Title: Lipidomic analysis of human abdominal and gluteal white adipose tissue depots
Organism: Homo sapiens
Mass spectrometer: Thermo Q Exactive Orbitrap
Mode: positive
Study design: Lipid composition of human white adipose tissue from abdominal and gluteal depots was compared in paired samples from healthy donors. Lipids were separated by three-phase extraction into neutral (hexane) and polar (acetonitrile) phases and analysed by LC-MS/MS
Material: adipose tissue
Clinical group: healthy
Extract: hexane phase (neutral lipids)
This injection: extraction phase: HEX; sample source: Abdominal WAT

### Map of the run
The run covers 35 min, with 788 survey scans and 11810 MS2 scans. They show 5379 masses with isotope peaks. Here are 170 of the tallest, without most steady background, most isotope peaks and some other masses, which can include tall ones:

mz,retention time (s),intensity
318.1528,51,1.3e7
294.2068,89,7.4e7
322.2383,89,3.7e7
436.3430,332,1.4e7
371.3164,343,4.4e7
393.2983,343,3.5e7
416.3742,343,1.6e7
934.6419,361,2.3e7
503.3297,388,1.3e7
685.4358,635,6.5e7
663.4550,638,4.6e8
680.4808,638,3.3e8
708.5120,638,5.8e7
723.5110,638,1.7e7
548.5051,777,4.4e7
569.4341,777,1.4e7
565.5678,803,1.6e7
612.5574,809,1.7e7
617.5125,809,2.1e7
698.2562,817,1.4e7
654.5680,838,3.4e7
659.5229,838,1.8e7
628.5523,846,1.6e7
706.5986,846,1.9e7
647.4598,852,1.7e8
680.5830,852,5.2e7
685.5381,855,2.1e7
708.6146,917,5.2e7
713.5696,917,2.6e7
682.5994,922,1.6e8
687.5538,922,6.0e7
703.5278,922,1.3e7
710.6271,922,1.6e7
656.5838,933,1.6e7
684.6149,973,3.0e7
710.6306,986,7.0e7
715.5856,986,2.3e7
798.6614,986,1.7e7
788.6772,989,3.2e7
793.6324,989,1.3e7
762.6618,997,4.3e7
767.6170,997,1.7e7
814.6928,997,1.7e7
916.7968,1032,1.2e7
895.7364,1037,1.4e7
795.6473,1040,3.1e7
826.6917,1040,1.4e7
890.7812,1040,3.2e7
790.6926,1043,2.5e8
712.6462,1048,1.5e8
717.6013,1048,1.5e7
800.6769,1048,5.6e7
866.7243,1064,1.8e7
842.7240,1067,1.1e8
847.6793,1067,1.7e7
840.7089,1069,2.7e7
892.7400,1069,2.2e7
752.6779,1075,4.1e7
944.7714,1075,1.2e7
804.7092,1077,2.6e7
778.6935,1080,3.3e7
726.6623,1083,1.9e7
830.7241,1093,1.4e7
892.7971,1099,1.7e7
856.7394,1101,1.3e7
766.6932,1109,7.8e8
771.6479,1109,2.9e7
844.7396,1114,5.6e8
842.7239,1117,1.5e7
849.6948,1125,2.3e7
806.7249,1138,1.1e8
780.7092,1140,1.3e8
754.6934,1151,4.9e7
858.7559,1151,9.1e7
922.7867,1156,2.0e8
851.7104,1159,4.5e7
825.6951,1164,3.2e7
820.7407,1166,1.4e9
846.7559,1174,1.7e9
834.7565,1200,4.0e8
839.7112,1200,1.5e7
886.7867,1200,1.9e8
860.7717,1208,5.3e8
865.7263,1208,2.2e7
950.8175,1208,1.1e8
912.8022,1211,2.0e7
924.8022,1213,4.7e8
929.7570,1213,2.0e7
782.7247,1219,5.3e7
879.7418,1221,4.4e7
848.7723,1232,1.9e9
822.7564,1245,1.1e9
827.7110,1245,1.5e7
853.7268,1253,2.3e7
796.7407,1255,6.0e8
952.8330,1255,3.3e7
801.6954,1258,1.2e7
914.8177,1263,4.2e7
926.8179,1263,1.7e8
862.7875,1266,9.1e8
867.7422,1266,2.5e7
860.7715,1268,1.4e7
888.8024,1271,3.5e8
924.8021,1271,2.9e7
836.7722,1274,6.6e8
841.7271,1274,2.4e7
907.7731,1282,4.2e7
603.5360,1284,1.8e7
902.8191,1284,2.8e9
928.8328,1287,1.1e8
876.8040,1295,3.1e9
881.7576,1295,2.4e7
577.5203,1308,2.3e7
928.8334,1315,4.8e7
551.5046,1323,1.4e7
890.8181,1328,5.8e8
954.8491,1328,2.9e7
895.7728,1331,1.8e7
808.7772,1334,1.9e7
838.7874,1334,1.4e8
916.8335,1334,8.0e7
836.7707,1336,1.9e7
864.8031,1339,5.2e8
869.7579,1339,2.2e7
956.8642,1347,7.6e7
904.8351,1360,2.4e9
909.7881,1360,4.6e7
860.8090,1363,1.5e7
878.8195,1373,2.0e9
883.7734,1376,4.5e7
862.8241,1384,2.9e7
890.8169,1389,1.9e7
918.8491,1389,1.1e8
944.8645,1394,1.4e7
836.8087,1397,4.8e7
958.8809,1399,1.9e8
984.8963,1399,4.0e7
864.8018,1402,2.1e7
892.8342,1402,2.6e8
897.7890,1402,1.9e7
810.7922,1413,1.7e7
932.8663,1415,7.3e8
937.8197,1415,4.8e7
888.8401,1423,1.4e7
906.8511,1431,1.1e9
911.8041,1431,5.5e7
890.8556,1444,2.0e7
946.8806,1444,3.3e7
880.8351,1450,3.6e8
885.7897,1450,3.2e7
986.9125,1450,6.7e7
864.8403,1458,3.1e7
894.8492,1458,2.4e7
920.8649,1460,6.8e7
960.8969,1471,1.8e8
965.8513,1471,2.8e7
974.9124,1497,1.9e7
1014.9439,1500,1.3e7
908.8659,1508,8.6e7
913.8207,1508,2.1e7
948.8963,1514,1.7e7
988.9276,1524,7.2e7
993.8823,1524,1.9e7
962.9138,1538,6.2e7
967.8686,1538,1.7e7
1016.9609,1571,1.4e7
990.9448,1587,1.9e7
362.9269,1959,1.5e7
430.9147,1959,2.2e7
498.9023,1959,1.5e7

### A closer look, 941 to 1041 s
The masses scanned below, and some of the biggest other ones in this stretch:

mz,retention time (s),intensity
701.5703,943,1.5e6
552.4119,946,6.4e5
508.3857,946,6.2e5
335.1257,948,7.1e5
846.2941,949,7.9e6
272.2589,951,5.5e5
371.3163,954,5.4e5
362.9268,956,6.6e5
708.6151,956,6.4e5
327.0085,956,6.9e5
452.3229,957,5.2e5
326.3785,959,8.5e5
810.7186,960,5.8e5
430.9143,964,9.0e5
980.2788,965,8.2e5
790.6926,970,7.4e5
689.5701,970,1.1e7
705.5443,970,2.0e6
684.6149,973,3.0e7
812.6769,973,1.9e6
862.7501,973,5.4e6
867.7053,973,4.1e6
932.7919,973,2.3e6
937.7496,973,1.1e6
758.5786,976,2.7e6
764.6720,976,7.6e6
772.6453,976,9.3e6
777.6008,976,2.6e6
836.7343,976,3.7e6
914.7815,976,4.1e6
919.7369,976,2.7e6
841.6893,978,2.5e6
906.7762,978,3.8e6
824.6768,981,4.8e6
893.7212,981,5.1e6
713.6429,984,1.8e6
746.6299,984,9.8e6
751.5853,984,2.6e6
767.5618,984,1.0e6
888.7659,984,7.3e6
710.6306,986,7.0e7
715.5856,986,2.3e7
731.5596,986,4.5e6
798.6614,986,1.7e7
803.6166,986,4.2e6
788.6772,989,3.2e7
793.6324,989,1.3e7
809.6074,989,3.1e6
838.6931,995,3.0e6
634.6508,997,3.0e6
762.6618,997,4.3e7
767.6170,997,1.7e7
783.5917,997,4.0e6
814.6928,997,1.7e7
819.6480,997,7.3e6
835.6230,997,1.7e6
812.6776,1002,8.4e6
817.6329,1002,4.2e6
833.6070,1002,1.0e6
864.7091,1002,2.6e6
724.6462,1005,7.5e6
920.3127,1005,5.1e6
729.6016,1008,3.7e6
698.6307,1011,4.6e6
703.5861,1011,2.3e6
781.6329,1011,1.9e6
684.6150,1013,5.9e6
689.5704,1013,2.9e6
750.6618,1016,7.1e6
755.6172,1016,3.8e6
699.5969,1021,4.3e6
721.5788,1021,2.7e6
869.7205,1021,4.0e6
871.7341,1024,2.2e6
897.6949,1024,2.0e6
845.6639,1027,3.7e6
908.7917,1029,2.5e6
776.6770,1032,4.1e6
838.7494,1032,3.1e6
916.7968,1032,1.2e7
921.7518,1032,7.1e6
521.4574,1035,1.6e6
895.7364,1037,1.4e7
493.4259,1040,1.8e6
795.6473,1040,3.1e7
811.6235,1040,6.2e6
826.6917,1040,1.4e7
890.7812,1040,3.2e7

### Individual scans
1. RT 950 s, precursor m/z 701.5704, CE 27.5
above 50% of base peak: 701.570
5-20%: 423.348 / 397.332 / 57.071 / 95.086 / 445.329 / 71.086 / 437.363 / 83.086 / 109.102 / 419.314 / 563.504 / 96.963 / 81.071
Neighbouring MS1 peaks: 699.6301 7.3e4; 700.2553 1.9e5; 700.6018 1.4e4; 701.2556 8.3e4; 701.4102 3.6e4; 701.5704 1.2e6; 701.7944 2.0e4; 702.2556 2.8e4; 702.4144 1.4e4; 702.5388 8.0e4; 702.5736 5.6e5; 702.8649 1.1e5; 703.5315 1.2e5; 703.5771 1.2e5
Ion formula probably C42H78NaO6+.
Peak formulas, by exact mass:
- 57.071 = C4H9+
- 71.086 = C5H11+
- 81.071 = C6H9+
- 83.086 = C6H11+
- 95.086 = C7H11+
- 109.102 = C8H13+
- 397.332 = C22H46NaO4+
- 419.314 = C24H44NaO4+
- 563.504 = C34H68NaO4+
- 701.570 = C42H78NaO6+ precursor

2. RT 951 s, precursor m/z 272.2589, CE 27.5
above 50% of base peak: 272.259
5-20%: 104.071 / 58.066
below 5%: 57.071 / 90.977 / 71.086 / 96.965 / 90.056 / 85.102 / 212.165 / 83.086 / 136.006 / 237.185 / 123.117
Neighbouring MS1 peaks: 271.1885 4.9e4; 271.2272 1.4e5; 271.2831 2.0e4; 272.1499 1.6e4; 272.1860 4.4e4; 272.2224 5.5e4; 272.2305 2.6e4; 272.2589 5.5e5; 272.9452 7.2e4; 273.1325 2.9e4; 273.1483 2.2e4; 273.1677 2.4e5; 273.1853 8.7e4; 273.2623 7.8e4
[M+H]+ of C16H33NO2; a weak lead is 2-(Dodecyldimethylammonio)acetate, CCCCCCCCCCCC[N+](C)(C)CC(=O)[O-] or something close to it. Class: Carboxylic acids and derivatives.
Peak formulas, by exact mass:
- 57.071 = C4H9+
- 58.066 = C3H8N+
- 71.086 = C5H11+
- 83.086 = C6H11+
- 85.102 = C6H13+
- 90.056 = C3H8NO2+
- 104.071 = C4H10NO2+
- 272.259 = C16H34NO2+ precursor

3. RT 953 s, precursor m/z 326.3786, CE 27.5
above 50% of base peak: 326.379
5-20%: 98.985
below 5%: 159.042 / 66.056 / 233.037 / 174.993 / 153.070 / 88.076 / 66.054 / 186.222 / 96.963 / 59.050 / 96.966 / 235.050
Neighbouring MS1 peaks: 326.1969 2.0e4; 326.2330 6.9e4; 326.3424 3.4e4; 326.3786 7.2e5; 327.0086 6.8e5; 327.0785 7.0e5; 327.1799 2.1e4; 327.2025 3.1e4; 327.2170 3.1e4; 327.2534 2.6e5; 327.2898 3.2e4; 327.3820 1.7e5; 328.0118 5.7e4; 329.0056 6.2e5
Ion formula probably C22H48N+.

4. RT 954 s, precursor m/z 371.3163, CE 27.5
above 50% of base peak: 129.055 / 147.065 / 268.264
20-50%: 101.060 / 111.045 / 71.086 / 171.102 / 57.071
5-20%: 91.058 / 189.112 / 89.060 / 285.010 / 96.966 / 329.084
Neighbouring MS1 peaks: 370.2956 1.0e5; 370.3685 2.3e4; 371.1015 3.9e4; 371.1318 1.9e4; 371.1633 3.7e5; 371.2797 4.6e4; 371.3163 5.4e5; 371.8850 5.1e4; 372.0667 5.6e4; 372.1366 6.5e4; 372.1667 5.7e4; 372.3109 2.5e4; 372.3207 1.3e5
[M+H]+ of C22H42O4; best candidate, uncertain: Di(2-ethylhexyl) adipate, CCCCC(CC)COC(=O)CCCCC(=O)OCC(CC)CCCC. Class: Fatty Acyls. The spectrum may be mixed.
Ranked candidates for C22H42O4 [M+H]+:
- 67% Di(2-ethylhexyl) adipate, CCCCC(CC)COC(=O)CCCCC(=O)OCC(CC)CCCC
- 8% Dioctyl adipate, CCCCCCCCOC(=O)CCCCC(=O)OCCCCCCCC
- 25% none of these
Peak formulas, by exact mass:
- 57.071 = C4H9+
- 71.086 = C5H11+
- 101.060 = C5H9O2+
- 111.045 = C6H7O2+
- 129.055 = C6H9O3+
- 147.065 = C6H11O4+
- 171.102 = C9H15O3+
- 189.112 = C9H17O4+

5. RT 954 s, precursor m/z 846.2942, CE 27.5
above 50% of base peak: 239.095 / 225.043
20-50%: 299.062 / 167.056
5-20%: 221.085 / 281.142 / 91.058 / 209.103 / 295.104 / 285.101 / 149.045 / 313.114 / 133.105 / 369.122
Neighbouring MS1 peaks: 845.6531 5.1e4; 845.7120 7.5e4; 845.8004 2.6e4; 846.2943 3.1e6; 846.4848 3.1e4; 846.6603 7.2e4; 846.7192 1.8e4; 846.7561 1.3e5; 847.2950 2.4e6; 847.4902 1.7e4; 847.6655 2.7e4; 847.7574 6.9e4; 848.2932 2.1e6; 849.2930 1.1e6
Reads as siloxane background ion.

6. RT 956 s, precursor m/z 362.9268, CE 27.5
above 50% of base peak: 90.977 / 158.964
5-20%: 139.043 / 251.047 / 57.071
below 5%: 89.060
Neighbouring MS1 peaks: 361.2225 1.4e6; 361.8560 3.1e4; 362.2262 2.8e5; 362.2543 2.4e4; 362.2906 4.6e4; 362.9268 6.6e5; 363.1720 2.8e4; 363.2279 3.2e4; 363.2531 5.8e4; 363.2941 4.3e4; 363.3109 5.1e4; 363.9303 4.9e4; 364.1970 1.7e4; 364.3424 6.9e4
Reads as salt cluster ion.

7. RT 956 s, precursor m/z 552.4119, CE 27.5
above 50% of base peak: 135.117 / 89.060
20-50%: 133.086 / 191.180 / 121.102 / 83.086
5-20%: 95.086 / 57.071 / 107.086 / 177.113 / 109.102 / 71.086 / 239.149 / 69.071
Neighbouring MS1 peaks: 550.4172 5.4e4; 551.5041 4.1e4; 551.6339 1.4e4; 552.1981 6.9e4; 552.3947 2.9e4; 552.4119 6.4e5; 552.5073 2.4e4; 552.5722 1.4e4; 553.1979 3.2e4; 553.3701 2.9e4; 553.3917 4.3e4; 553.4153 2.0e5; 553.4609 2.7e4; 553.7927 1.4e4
Ion formula probably C28H58NO9+.
Peak formulas, by exact mass:
- 57.071 = C4H9+
- 69.071 = C5H9+
- 71.086 = C5H11+
- 83.086 = C6H11+
- 89.060 = C4H9O2+
- 95.086 = C7H11+
- 107.086 = C8H11+
- 109.102 = C8H13+
- 133.086 = C6H13O3+
- 177.113 = C8H17O4+
- 191.180 = C14H23+
- 239.149 = C10H23O6+

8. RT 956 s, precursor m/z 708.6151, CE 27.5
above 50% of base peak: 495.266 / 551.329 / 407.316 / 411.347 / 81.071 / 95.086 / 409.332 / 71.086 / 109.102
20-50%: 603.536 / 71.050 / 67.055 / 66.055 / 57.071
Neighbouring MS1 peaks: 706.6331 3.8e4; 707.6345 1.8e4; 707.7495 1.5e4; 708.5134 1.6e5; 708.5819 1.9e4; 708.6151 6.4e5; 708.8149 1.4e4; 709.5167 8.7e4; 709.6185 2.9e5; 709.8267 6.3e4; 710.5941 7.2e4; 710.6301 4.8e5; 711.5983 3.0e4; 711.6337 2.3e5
[M+NH4]+ of TG 40:2, C43H78O6 (rule-based lipid annotation). Sum composition; the individual chains are not resolved.
Peak formulas, by exact mass:
- 57.071 = C4H9+
- 67.055 = C5H7+
- 71.050 = C4H7O+
- 71.086 = C5H11+
- 81.071 = C6H9+
- 95.086 = C7H11+
- 109.102 = C8H13+
- 407.316 = C25H43O4+
- 603.536 = C39H71O4+

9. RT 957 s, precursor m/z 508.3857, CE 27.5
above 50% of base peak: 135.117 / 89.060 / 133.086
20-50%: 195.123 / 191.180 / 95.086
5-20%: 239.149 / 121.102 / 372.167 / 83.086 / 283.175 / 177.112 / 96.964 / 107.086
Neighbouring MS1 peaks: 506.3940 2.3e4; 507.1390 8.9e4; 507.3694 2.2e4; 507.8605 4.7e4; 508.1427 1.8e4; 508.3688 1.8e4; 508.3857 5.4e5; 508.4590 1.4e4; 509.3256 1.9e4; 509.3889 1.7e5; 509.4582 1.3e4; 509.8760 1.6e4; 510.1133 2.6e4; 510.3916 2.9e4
Ion C26H54NO8+, likely [M+NH4]+ of C26H50O8; structure open.
Peak formulas, by exact mass:
- 83.086 = C6H11+
- 89.060 = C4H9O2+
- 95.086 = C7H11+
- 107.086 = C8H11+
- 133.086 = C6H13O3+
- 177.112 = C8H17O4+
- 191.180 = C14H23+
- 195.123 = C8H19O5+
- 239.149 = C10H23O6+

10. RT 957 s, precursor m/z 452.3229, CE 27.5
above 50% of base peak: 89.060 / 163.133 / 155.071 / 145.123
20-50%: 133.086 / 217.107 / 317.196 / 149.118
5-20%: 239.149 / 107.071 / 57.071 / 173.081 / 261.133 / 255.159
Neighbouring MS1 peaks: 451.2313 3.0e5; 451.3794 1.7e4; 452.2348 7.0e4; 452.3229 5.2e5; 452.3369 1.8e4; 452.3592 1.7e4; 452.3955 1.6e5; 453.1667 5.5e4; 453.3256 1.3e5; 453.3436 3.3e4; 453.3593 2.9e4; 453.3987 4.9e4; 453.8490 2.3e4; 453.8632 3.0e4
Likely Bis[2-(2-butoxyethoxy)ethyl] hexandioate, CCCCOCCOCCOC(=O)CCCCC(=O)OCCOCCOCCCC (C22H42O8, [M+NH4]+).
Ranked candidates for C22H42O8 [M+NH4]+:
- 72% Bis[2-(2-butoxyethoxy)ethyl] hexandioate, CCCCOCCOCCOC(=O)CCCCC(=O)OCCOCCOCCCC
- 28% none of these
Peak formulas, by exact mass:
- 57.071 = C4H9+
- 89.060 = C4H9O2+
- 107.071 = C4H11O3+
- 133.086 = C6H13O3+
- 145.123 = C8H17O2+
- 149.118 = C7H17O3+
- 155.071 = C8H11O3+
- 163.133 = C8H19O3+
- 173.081 = C8H13O4+
- 217.107 = C10H17O5+
- 239.149 = C10H23O6+

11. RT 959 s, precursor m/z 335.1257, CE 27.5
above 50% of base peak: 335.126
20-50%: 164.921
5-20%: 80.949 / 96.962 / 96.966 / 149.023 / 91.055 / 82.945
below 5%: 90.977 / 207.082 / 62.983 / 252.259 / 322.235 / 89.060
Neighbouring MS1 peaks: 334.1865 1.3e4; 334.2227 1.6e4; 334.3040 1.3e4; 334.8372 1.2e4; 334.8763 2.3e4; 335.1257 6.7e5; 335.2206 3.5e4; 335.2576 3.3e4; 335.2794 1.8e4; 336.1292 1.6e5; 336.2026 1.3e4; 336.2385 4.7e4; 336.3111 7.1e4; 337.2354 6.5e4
The ion is C19H20NaO4+. Another ion of the same compound would help confirm this.

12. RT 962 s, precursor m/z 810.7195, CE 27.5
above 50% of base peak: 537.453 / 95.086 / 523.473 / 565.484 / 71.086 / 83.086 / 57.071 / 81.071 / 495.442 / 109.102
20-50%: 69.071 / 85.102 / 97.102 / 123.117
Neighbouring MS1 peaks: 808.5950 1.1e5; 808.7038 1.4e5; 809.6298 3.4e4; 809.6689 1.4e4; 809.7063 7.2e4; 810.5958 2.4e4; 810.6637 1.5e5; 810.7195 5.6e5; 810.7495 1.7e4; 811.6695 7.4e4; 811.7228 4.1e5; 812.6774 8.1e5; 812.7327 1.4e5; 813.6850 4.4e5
Ion formula probably C49H96NO7+.
Peak formulas, by exact mass:
- 57.071 = C4H9+
- 69.071 = C5H9+
- 71.086 = C5H11+
- 81.071 = C6H9+
- 83.086 = C6H11+
- 85.102 = C6H13+
- 95.086 = C7H11+
- 97.102 = C7H13+
- 109.102 = C8H13+
- 495.442 = C31H59O4+
- 523.473 = C33H63O4+
- 537.453 = C33H61O5+
- 565.484 = C35H65O5+

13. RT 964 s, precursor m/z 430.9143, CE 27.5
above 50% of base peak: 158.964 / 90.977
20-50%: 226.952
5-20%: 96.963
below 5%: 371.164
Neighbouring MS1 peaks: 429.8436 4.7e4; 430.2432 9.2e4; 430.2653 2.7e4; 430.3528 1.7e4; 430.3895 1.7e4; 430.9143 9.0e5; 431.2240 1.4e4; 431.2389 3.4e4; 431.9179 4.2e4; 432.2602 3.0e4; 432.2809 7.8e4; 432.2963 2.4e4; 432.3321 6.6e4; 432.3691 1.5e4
Reads as salt cluster ion.

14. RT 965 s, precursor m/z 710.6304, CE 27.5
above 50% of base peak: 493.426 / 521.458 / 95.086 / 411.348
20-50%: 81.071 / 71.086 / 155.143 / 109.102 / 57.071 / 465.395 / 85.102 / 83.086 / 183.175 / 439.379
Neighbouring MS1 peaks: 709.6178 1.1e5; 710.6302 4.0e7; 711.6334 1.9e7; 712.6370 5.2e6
triacylglycerol; TG 40:1; C43H80O6; [M+NH4]+. Only the total of carbons and double bonds is known.
Peak formulas, by exact mass:
- 57.071 = C4H9+
- 71.086 = C5H11+
- 81.071 = C6H9+
- 83.086 = C6H11+
- 85.102 = C6H13+
- 95.086 = C7H11+
- 109.102 = C8H13+
- 155.143 = C10H19O+
- 183.175 = C12H23O+
- 411.348 = C25H47O4+
- 439.379 = C27H51O4+
- 465.395 = C29H53O4+
- 493.426 = C31H57O4+
- 521.458 = C33H61O4+

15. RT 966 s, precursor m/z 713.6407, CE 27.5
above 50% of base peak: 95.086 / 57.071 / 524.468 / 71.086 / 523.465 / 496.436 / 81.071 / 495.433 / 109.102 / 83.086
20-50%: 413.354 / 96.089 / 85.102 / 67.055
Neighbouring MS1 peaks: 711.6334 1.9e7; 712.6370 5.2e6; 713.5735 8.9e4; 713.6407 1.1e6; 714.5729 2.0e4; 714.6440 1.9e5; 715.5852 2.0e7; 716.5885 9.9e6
The ion is C42H85N2O6+. Another ion of the same compound would help confirm this.
Peak formulas, by exact mass:
- 57.071 = C4H9+
- 67.055 = C5H7+
- 71.086 = C5H11+
- 81.071 = C6H9+
- 83.086 = C6H11+
- 85.102 = C6H13+
- 95.086 = C7H11+
- 109.102 = C8H13+

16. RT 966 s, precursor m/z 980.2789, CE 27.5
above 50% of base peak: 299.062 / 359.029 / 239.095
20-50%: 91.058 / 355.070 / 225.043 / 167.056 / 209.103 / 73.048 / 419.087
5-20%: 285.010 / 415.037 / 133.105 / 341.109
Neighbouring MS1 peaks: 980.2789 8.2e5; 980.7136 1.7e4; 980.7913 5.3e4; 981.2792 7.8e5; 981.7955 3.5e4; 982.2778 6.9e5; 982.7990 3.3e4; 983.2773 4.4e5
Reads as siloxane background ion.

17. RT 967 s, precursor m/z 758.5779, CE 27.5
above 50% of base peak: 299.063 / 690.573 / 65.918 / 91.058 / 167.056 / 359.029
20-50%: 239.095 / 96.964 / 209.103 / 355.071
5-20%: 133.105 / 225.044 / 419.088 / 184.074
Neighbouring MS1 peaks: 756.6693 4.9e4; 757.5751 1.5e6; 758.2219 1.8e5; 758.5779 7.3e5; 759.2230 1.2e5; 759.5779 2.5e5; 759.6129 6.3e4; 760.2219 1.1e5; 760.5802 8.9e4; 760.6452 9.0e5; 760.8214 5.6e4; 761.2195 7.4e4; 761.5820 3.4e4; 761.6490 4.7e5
Reads as siloxane background ion.

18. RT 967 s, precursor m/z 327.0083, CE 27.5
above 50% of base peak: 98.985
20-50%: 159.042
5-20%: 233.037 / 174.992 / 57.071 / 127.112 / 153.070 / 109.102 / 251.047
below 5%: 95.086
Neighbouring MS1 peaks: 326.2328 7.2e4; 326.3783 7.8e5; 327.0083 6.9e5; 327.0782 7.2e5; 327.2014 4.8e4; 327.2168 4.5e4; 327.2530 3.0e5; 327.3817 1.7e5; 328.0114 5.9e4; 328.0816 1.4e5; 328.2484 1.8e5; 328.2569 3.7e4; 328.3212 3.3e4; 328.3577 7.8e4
Ion formula probably C9H19Cl3O4P+. The spectrum may be mixed.
Peak formulas, by exact mass:
- 57.071 = C4H9+
- 95.086 = C7H11+
- 109.102 = C8H13+
- 127.112 = C8H15O+

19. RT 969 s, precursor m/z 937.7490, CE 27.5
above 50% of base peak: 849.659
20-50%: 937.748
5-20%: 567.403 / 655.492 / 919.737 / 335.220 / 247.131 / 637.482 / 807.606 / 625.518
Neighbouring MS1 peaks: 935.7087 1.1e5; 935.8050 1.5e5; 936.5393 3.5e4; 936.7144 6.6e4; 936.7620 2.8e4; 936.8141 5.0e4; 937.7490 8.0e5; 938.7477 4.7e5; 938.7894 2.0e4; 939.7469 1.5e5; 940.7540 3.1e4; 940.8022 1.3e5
Ion formula probably C57H102NaO8+.

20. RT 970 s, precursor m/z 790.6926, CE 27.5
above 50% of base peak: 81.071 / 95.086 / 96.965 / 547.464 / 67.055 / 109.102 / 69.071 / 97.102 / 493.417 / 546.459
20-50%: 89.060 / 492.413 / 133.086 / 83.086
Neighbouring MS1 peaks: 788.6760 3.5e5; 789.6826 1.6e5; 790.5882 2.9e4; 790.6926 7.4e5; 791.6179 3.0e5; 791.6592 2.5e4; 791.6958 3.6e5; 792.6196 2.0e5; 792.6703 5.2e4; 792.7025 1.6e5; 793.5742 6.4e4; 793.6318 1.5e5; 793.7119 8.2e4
Ion formula probably C49H92NO6+.
Peak formulas, by exact mass:
- 67.055 = C5H7+
- 69.071 = C5H9+
- 81.071 = C6H9+
- 83.086 = C6H11+
- 95.086 = C7H11+
- 97.102 = C7H13+
- 109.102 = C8H13+
- 547.464 = C34H61NO4+•

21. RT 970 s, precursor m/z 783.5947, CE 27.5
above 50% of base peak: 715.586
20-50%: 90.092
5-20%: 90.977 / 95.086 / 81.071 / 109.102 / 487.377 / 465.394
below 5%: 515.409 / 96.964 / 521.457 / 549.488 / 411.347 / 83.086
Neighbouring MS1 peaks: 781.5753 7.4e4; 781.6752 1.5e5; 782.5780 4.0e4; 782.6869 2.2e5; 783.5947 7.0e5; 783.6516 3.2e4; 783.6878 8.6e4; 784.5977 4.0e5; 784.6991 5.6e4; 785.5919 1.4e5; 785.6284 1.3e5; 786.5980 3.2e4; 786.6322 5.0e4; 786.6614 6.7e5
Ion formula probably C47H84KO6+. Another ion of the same compound would help confirm this.

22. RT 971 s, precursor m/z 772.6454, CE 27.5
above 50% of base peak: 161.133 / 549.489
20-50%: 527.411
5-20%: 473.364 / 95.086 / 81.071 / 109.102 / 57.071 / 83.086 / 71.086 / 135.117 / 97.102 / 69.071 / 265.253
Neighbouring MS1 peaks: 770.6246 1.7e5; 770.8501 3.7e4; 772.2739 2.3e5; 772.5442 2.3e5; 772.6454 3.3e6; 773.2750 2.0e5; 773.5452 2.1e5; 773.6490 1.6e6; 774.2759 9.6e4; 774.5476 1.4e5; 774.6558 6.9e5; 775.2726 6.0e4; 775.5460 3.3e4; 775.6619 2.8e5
Ion formula probably C48H86NO6+.
Peak formulas, by exact mass:
- 57.071 = C4H9+
- 69.071 = C5H9+
- 71.086 = C5H11+
- 81.071 = C6H9+
- 83.086 = C6H11+
- 95.086 = C7H11+
- 97.102 = C7H13+
- 109.102 = C8H13+
- 161.133 = C12H17+
- 265.253 = C18H33O+
- 473.364 = C30H49O4+
- 527.411 = C34H55O4+
- 549.489 = C35H65O4+

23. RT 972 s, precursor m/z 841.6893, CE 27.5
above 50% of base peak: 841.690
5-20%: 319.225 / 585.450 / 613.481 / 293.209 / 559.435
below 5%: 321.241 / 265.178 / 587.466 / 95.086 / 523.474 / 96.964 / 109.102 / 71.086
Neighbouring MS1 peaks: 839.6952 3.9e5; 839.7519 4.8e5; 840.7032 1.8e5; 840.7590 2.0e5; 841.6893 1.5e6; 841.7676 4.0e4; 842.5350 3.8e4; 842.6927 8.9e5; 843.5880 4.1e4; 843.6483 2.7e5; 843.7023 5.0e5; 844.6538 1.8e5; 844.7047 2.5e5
Ion formula probably C51H94NaO7+.
Peak formulas, by exact mass:
- 71.086 = C5H11+
- 95.086 = C7H11+
- 109.102 = C8H13+
- 265.178 = C14H26NaO3+
- 293.209 = C16H30NaO3+
- 319.225 = C18H32NaO3+
- 321.241 = C18H34NaO3+
- 559.435 = C33H60NaO5+
- 585.450 = C35H62NaO5+
- 587.466 = C35H64NaO5+
- 613.481 = C37H66NaO5+
- 841.690 = C51H94NaO7+ precursor

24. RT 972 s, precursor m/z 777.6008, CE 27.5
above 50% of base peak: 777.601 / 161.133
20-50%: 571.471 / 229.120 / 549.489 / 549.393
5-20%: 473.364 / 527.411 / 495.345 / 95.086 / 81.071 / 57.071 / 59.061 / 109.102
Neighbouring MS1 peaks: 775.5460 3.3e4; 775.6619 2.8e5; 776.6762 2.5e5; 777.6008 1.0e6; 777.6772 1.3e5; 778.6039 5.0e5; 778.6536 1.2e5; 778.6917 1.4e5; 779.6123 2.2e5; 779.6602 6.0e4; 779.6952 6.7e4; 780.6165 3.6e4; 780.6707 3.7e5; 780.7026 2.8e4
Ion formula probably C48H82NaO6+.
Peak formulas, by exact mass:
- 57.071 = C4H9+
- 81.071 = C6H9+
- 95.086 = C7H11+
- 109.102 = C8H13+
- 161.133 = C12H17+
- 229.120 = C13H18NaO2+
- 549.393 = C34H54NaO4+
- 571.471 = C35H64NaO4+
- 777.601 = C48H82NaO6+ precursor

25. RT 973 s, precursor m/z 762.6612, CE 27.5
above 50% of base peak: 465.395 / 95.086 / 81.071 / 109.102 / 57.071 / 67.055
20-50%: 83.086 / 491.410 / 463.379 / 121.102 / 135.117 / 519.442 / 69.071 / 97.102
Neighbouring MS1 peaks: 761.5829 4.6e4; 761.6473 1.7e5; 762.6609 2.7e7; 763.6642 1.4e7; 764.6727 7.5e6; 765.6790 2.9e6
Appears at about the same time as scan 21, and together they fit one molecule, C47H84O6, as [M+K]+ there and [M+NH4]+ here. Lipid: TG 44:3 (C47H84O6, [M+NH4]+).
Peak formulas, by exact mass:
- 57.071 = C4H9+
- 67.055 = C5H7+
- 69.071 = C5H9+
- 81.071 = C6H9+
- 83.086 = C6H11+
- 95.086 = C7H11+
- 97.102 = C7H13+
- 109.102 = C8H13+
- 463.379 = C29H51O4+
- 465.395 = C29H53O4+
- 491.410 = C31H55O4+
- 519.442 = C33H59O4+

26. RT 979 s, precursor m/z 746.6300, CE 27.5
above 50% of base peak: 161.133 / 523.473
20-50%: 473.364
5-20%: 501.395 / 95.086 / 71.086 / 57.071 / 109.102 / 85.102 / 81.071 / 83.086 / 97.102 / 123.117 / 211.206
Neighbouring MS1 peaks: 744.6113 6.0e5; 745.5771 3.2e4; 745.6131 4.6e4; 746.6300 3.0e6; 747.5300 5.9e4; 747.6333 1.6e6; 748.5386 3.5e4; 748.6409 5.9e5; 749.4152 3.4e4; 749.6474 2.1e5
Ion C46H84NO6+, likely [M+NH4]+ of C46H80O6; structure open. Class: Glycerolipids.
Ranked candidates for C46H80O6 [M+NH4]+:
- 15% CCCCCCCCCCCCCCCC(=O)OCC(COC(=O)CCCCCCCCCCCCC)OC(=O)C(C)c1ccc(CC(C)C)cc1 (in silico)
- 4% CCCCCCCCCCCCCCCC(=O)OCC(COC(=O)C(C)c1ccc(CC(C)C)cc1)OC(=O)CCCCCCCCCCCCC (in silico)
- 81% none of these
Peak formulas, by exact mass:
- 57.071 = C4H9+
- 71.086 = C5H11+
- 81.071 = C6H9+
- 83.086 = C6H11+
- 85.102 = C6H13+
- 95.086 = C7H11+
- 97.102 = C7H13+
- 109.102 = C8H13+
- 161.133 = C12H17+
- 211.206 = C14H27O+
- 473.364 = C30H49O4+
- 501.395 = C32H53O4+
- 523.473 = C33H63O4+

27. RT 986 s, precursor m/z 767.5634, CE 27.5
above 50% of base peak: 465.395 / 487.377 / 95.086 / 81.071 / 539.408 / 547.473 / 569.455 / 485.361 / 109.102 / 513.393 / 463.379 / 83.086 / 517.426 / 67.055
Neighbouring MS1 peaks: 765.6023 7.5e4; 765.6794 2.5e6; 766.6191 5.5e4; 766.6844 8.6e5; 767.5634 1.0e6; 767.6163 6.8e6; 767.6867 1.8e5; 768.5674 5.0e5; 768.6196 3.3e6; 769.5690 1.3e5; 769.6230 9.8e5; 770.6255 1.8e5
Elutes with scan 26, and the two masses fit one molecule, C46H80O6, as [M+NH4]+ there and [M+K]+ here. The ion is then C46H80KO6+.
Peak formulas, by exact mass:
- 67.055 = C5H7+
- 81.071 = C6H9+
- 83.086 = C6H11+
- 95.086 = C7H11+
- 109.102 = C8H13+
- 463.379 = C29H51O4+
- 465.395 = C29H53O4+
- 485.361 = C26H54KO5+
- 513.393 = C28H58KO5+
- 517.426 = C33H57O4+
- 539.408 = C30H60KO5+
- 547.473 = C35H63O4+
- 569.455 = C32H66KO5+

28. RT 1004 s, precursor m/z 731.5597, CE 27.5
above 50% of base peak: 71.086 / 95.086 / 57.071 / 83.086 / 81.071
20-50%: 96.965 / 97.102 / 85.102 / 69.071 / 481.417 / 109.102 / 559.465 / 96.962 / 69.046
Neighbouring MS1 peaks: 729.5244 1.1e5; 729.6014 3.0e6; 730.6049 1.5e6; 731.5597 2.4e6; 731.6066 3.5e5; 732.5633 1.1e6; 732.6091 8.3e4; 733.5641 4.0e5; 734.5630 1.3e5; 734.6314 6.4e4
This mass peaks at the same time as that of scan 14, and together they fit one molecule, C43H80O6, as [M+NH4]+ there and [M+K]+ here. That would make the ion C43H80KO6+.
Peak formulas, by exact mass:
- 57.071 = C4H9+
- 69.071 = C5H9+
- 71.086 = C5H11+
- 81.071 = C6H9+
- 83.086 = C6H11+
- 85.102 = C6H13+
- 95.086 = C7H11+
- 97.102 = C7H13+
- 109.102 = C8H13+

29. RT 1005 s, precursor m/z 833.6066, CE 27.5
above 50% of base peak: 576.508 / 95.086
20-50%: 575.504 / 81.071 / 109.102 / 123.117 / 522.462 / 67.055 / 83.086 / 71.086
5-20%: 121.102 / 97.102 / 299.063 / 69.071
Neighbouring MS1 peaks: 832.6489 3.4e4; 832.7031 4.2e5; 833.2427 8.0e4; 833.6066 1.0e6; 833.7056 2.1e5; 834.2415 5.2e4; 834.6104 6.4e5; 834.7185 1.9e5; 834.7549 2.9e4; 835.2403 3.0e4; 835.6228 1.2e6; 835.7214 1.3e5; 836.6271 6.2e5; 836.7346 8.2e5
Ion formula probably C51H86KO6+.
Peak formulas, by exact mass:
- 67.055 = C5H7+
- 69.071 = C5H9+
- 71.086 = C5H11+
- 81.071 = C6H9+
- 83.086 = C6H11+
- 95.086 = C7H11+
- 97.102 = C7H13+
- 109.102 = C8H13+
- 576.508 = C39H69K+•

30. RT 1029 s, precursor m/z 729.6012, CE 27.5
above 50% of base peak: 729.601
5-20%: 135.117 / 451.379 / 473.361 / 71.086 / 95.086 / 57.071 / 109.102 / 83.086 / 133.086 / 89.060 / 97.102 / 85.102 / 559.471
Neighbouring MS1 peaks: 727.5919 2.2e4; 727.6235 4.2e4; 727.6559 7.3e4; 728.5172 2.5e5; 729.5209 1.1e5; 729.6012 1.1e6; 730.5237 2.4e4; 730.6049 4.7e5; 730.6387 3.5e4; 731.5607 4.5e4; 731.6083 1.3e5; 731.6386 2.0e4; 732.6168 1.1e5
Ion formula probably C44H82NaO6+.
Peak formulas, by exact mass:
- 57.071 = C4H9+
- 71.086 = C5H11+
- 83.086 = C6H11+
- 85.102 = C6H13+
- 95.086 = C7H11+
- 97.102 = C7H13+
- 109.102 = C8H13+
- 451.379 = C26H52NaO4+
- 473.361 = C28H50NaO4+
- 559.471 = C34H64NaO4+
- 729.601 = C44H82NaO6+ precursor

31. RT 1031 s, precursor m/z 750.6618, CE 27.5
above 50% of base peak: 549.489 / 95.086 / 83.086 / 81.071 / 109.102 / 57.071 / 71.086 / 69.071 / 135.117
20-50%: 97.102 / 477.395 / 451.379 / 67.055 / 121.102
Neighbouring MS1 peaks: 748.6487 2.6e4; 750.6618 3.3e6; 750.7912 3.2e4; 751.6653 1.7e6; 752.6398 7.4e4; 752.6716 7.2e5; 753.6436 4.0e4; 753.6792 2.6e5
Level 3: TG 43:2 | C46H84O6 | [M+NH4]+. Only the total of carbons and double bonds is known.
Peak formulas, by exact mass:
- 57.071 = C4H9+
- 67.055 = C5H7+
- 69.071 = C5H9+
- 71.086 = C5H11+
- 81.071 = C6H9+
- 83.086 = C6H11+
- 95.086 = C7H11+
- 97.102 = C7H13+
- 109.102 = C8H13+
- 451.379 = C28H51O4+
- 477.395 = C30H53O4+
- 549.489 = C35H65O4+

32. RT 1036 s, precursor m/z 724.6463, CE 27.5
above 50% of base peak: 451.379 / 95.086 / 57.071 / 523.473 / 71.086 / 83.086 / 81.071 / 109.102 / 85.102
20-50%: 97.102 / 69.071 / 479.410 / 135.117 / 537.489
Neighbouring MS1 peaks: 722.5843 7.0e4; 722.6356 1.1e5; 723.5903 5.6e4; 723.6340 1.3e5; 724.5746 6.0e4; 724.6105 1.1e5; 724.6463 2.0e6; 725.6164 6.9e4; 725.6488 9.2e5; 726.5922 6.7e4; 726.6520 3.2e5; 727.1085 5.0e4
[M+NH4]+ of TG 41:1, C44H82O6 (rule-based lipid annotation). Only the total of carbons and double bonds is known.
Peak formulas, by exact mass:
- 57.071 = C4H9+
- 69.071 = C5H9+
- 71.086 = C5H11+
- 81.071 = C6H9+
- 83.086 = C6H11+
- 85.102 = C6H13+
- 95.086 = C7H11+
- 97.102 = C7H13+
- 109.102 = C8H13+
- 451.379 = C28H51O4+
- 479.410 = C30H55O4+
- 523.473 = C33H63O4+
- 537.489 = C34H65O4+

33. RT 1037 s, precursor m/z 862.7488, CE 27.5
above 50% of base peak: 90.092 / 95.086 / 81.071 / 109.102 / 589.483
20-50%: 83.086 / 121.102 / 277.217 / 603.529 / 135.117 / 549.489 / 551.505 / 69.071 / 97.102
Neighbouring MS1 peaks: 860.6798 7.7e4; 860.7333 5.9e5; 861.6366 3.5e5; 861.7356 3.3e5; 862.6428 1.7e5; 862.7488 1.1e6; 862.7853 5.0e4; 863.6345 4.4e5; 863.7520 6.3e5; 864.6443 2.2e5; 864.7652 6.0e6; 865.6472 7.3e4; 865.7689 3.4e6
The ion is C53H100NO7+. Class: Glycerolipids.
Peak formulas, by exact mass:
- 69.071 = C5H9+
- 81.071 = C6H9+
- 83.086 = C6H11+
- 95.086 = C7H11+
- 97.102 = C7H13+
- 109.102 = C8H13+
- 277.217 = C18H29O2+
- 549.489 = C35H65O4+
- 551.505 = C35H67O4+

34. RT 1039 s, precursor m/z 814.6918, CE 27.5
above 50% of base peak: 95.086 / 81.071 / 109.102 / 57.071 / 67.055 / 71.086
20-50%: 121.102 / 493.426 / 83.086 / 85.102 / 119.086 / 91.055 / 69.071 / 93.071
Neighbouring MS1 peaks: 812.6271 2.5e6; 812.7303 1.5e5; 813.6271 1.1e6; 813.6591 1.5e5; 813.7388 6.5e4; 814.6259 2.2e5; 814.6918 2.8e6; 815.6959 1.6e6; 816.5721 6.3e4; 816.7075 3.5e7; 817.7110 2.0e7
Level 3: TG 48:5 | C51H88O6 | [M+NH4]+.
Peak formulas, by exact mass:
- 57.071 = C4H9+
- 67.055 = C5H7+
- 69.071 = C5H9+
- 71.086 = C5H11+
- 81.071 = C6H9+
- 83.086 = C6H11+
- 85.102 = C6H13+
- 91.055 = C7H7+
- 93.071 = C7H9+
- 95.086 = C7H11+
- 109.102 = C8H13+
- 119.086 = C9H11+
- 493.426 = C31H57O4+

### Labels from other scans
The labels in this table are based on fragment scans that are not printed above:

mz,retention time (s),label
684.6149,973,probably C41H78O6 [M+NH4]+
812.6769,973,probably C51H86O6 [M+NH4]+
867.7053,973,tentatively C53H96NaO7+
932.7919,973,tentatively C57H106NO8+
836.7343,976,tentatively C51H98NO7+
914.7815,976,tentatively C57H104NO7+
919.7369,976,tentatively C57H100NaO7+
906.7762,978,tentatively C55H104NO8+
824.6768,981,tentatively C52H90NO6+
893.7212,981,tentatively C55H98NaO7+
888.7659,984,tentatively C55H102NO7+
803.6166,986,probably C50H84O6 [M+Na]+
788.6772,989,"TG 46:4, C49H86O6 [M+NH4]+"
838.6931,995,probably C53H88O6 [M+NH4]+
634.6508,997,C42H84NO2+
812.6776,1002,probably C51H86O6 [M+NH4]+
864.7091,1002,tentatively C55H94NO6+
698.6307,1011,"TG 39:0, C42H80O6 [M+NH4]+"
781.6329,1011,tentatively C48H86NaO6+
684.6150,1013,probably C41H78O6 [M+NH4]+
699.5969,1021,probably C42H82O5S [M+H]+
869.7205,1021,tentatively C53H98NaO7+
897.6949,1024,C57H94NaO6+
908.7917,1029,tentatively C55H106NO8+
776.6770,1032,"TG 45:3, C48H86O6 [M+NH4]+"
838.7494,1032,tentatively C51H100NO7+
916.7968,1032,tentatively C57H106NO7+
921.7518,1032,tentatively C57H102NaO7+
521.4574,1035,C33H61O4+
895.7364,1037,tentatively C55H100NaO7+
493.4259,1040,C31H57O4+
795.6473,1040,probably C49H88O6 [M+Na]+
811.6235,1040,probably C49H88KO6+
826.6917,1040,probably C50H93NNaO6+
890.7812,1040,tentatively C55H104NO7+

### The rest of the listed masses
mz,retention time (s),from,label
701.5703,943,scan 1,tentatively C42H78NaO6+
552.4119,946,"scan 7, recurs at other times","tentatively C28H58NO9+ (perhaps background, or a peak's tail)"
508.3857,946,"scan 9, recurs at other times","probably C26H50O8 [M+NH4]+ (perhaps background, or a peak's tail)"
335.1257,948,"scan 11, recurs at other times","probably C19H20NaO4+ (perhaps background, or a peak's tail)"
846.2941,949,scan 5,probably a siloxane background ion
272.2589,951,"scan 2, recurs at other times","tentatively 2-(Dodecyldimethylammonio)acetate or an isomer, C16H33NO2 [M+H]+, usually a lab contaminant (perhaps background, or a peak's tail)"
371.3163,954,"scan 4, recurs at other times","tentatively Di(2-ethylhexyl) adipate, C22H42O4 [M+H]+ (the spectrum may be mixed), usually a lab contaminant (perhaps background, or a peak's tail)"
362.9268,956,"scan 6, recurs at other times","probably a salt cluster ion (perhaps background, or a peak's tail)"
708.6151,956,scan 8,"TG 40:2, C43H78O6 [M+NH4]+"
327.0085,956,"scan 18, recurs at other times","tentatively C9H19Cl3O4P+ (the spectrum may be mixed) (perhaps background, or a peak's tail)"
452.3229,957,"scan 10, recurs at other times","likely Bis[2-(2-butoxyethoxy)ethyl] hexandioate, C22H42O8 [M+NH4]+, usually a lab contaminant (perhaps background, or a peak's tail)"
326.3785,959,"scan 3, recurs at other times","tentatively C22H48N+ (perhaps background, or a peak's tail)"
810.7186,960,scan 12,tentatively C49H96NO7+
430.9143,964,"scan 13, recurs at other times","probably a salt cluster ion (perhaps background, or a peak's tail)"
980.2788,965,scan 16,probably a siloxane background ion
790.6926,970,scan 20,tentatively C49H92NO6+
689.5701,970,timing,probably [M+Na]+ of the molecule that gives 684.6149 (C41H78O6)
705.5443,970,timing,probably [M+K]+ of the molecule that gives 684.6149 (C41H78O6)
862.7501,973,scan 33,C53H100NO7+
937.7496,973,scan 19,tentatively C57H102NaO8+
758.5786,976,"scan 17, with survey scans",probably an isotope peak of 757.5753
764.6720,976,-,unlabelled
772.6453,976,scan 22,tentatively C48H86NO6+
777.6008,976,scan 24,tentatively C48H82NaO6+
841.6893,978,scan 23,tentatively C51H94NaO7+
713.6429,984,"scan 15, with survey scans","probably an isotope peak of 710.6306, and not the ion that its scan alone suggests"
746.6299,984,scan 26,probably C46H80O6 [M+NH4]+
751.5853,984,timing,probably [M+Na]+ of the molecule that gives 746.6299 (C46H80O6)
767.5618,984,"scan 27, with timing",probably [M+K]+ of the molecule that gives 746.6299 (C46H80O6)
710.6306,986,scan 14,"TG 40:1, C43H80O6 [M+NH4]+"
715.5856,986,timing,probably [M+Na]+ of the molecule that gives 710.6306 (TG 40:1)
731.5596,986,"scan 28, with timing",probably [M+K]+ of the molecule that gives 710.6306 (TG 40:1)
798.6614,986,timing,probably [M+NH4]+ of the molecule that gives 803.6166 (C50H84O6)
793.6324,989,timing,probably [M+Na]+ of the molecule that gives 788.6772 (TG 46:4)
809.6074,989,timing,probably [M+K]+ of the molecule that gives 788.6772 (TG 46:4)
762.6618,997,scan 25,"TG 44:3, C47H84O6 [M+NH4]+"
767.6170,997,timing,probably [M+Na]+ of the molecule that gives 762.6618 (TG 44:3)
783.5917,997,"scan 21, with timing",probably [M+K]+ of the molecule that gives 762.6618 (TG 44:3)
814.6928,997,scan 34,"TG 48:5, C51H88O6 [M+NH4]+"
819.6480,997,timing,probably [M+Na]+ of the molecule that gives 814.6928 (TG 48:5)
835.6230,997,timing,probably [M+K]+ of the molecule that gives 814.6928 (TG 48:5)
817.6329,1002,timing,probably [M+Na]+ of the molecule that gives 812.6776 (C51H86O6)
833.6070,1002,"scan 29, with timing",probably [M+K]+ of the molecule that gives 812.6776 (C51H86O6)
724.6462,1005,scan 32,"TG 41:1, C44H82O6 [M+NH4]+"
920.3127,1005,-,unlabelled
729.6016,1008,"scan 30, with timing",probably [M+Na]+ of the molecule that gives 724.6462 (TG 41:1)
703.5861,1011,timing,probably [M+Na]+ of the molecule that gives 698.6307 (TG 39:0)
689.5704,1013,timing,probably [M+Na]+ of the molecule that gives 684.6150 (C41H78O6)
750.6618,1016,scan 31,"TG 43:2, C46H84O6 [M+NH4]+"
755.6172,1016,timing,probably [M+Na]+ of the molecule that gives 750.6618 (TG 43:2)
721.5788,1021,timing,probably [M+Na]+ of the molecule that gives 699.5969 (C42H82O5S)
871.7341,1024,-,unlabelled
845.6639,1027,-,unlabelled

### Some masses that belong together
- At 973 s, 3 masses probably come from one molecule, C41H78O6: 684.6149 [M+NH4]+, 689.5701 [M+Na]+ and 705.5443 [M+K]+.
- At 984 s, 3 masses probably come from one molecule, C46H80O6: 746.6299 [M+NH4]+, 751.5853 [M+Na]+ and 767.5618 [M+K]+.
- At 986 s, 3 masses probably come from one molecule, TG 40:1 (C43H80O6): 710.6306 [M+NH4]+, 715.5856 [M+Na]+ and 731.5596 [M+K]+.
- At 986 s, 2 masses probably come from one molecule, C50H84O6: 803.6166 [M+Na]+ and 798.6614 [M+NH4]+.
- At 989 s, 3 masses probably come from one molecule, TG 46:4 (C49H86O6): 788.6772 [M+NH4]+, 793.6324 [M+Na]+ and 809.6074 [M+K]+.
- At 997 s, 3 masses probably come from one molecule, TG 44:3 (C47H84O6): 762.6618 [M+NH4]+, 767.6170 [M+Na]+ and 783.5917 [M+K]+.
- At 997 s, 3 masses probably come from one molecule, TG 48:5 (C51H88O6): 814.6928 [M+NH4]+, 819.6480 [M+Na]+ and 835.6230 [M+K]+.
- At 1002 s, 3 masses probably come from one molecule, C51H86O6: 812.6776 [M+NH4]+, 817.6329 [M+Na]+ and 833.6070 [M+K]+.
- At 1005 s, 2 masses probably come from one molecule, TG 41:1 (C44H82O6): 724.6462 [M+NH4]+ and 729.6016 [M+Na]+.
- At 1011 s, 2 masses probably come from one molecule, TG 39:0 (C42H80O6): 698.6307 [M+NH4]+ and 703.5861 [M+Na]+.
- At 1013 s, 2 masses probably come from one molecule, C41H78O6: 684.6150 [M+NH4]+ and 689.5704 [M+Na]+.
- At 1016 s, 2 masses probably come from one molecule, TG 43:2 (C46H84O6): 750.6618 [M+NH4]+ and 755.6172 [M+Na]+.
- At 1021 s, 2 masses probably come from one molecule, C42H82O5S: 699.5969 [M+H]+ and 721.5788 [M+Na]+.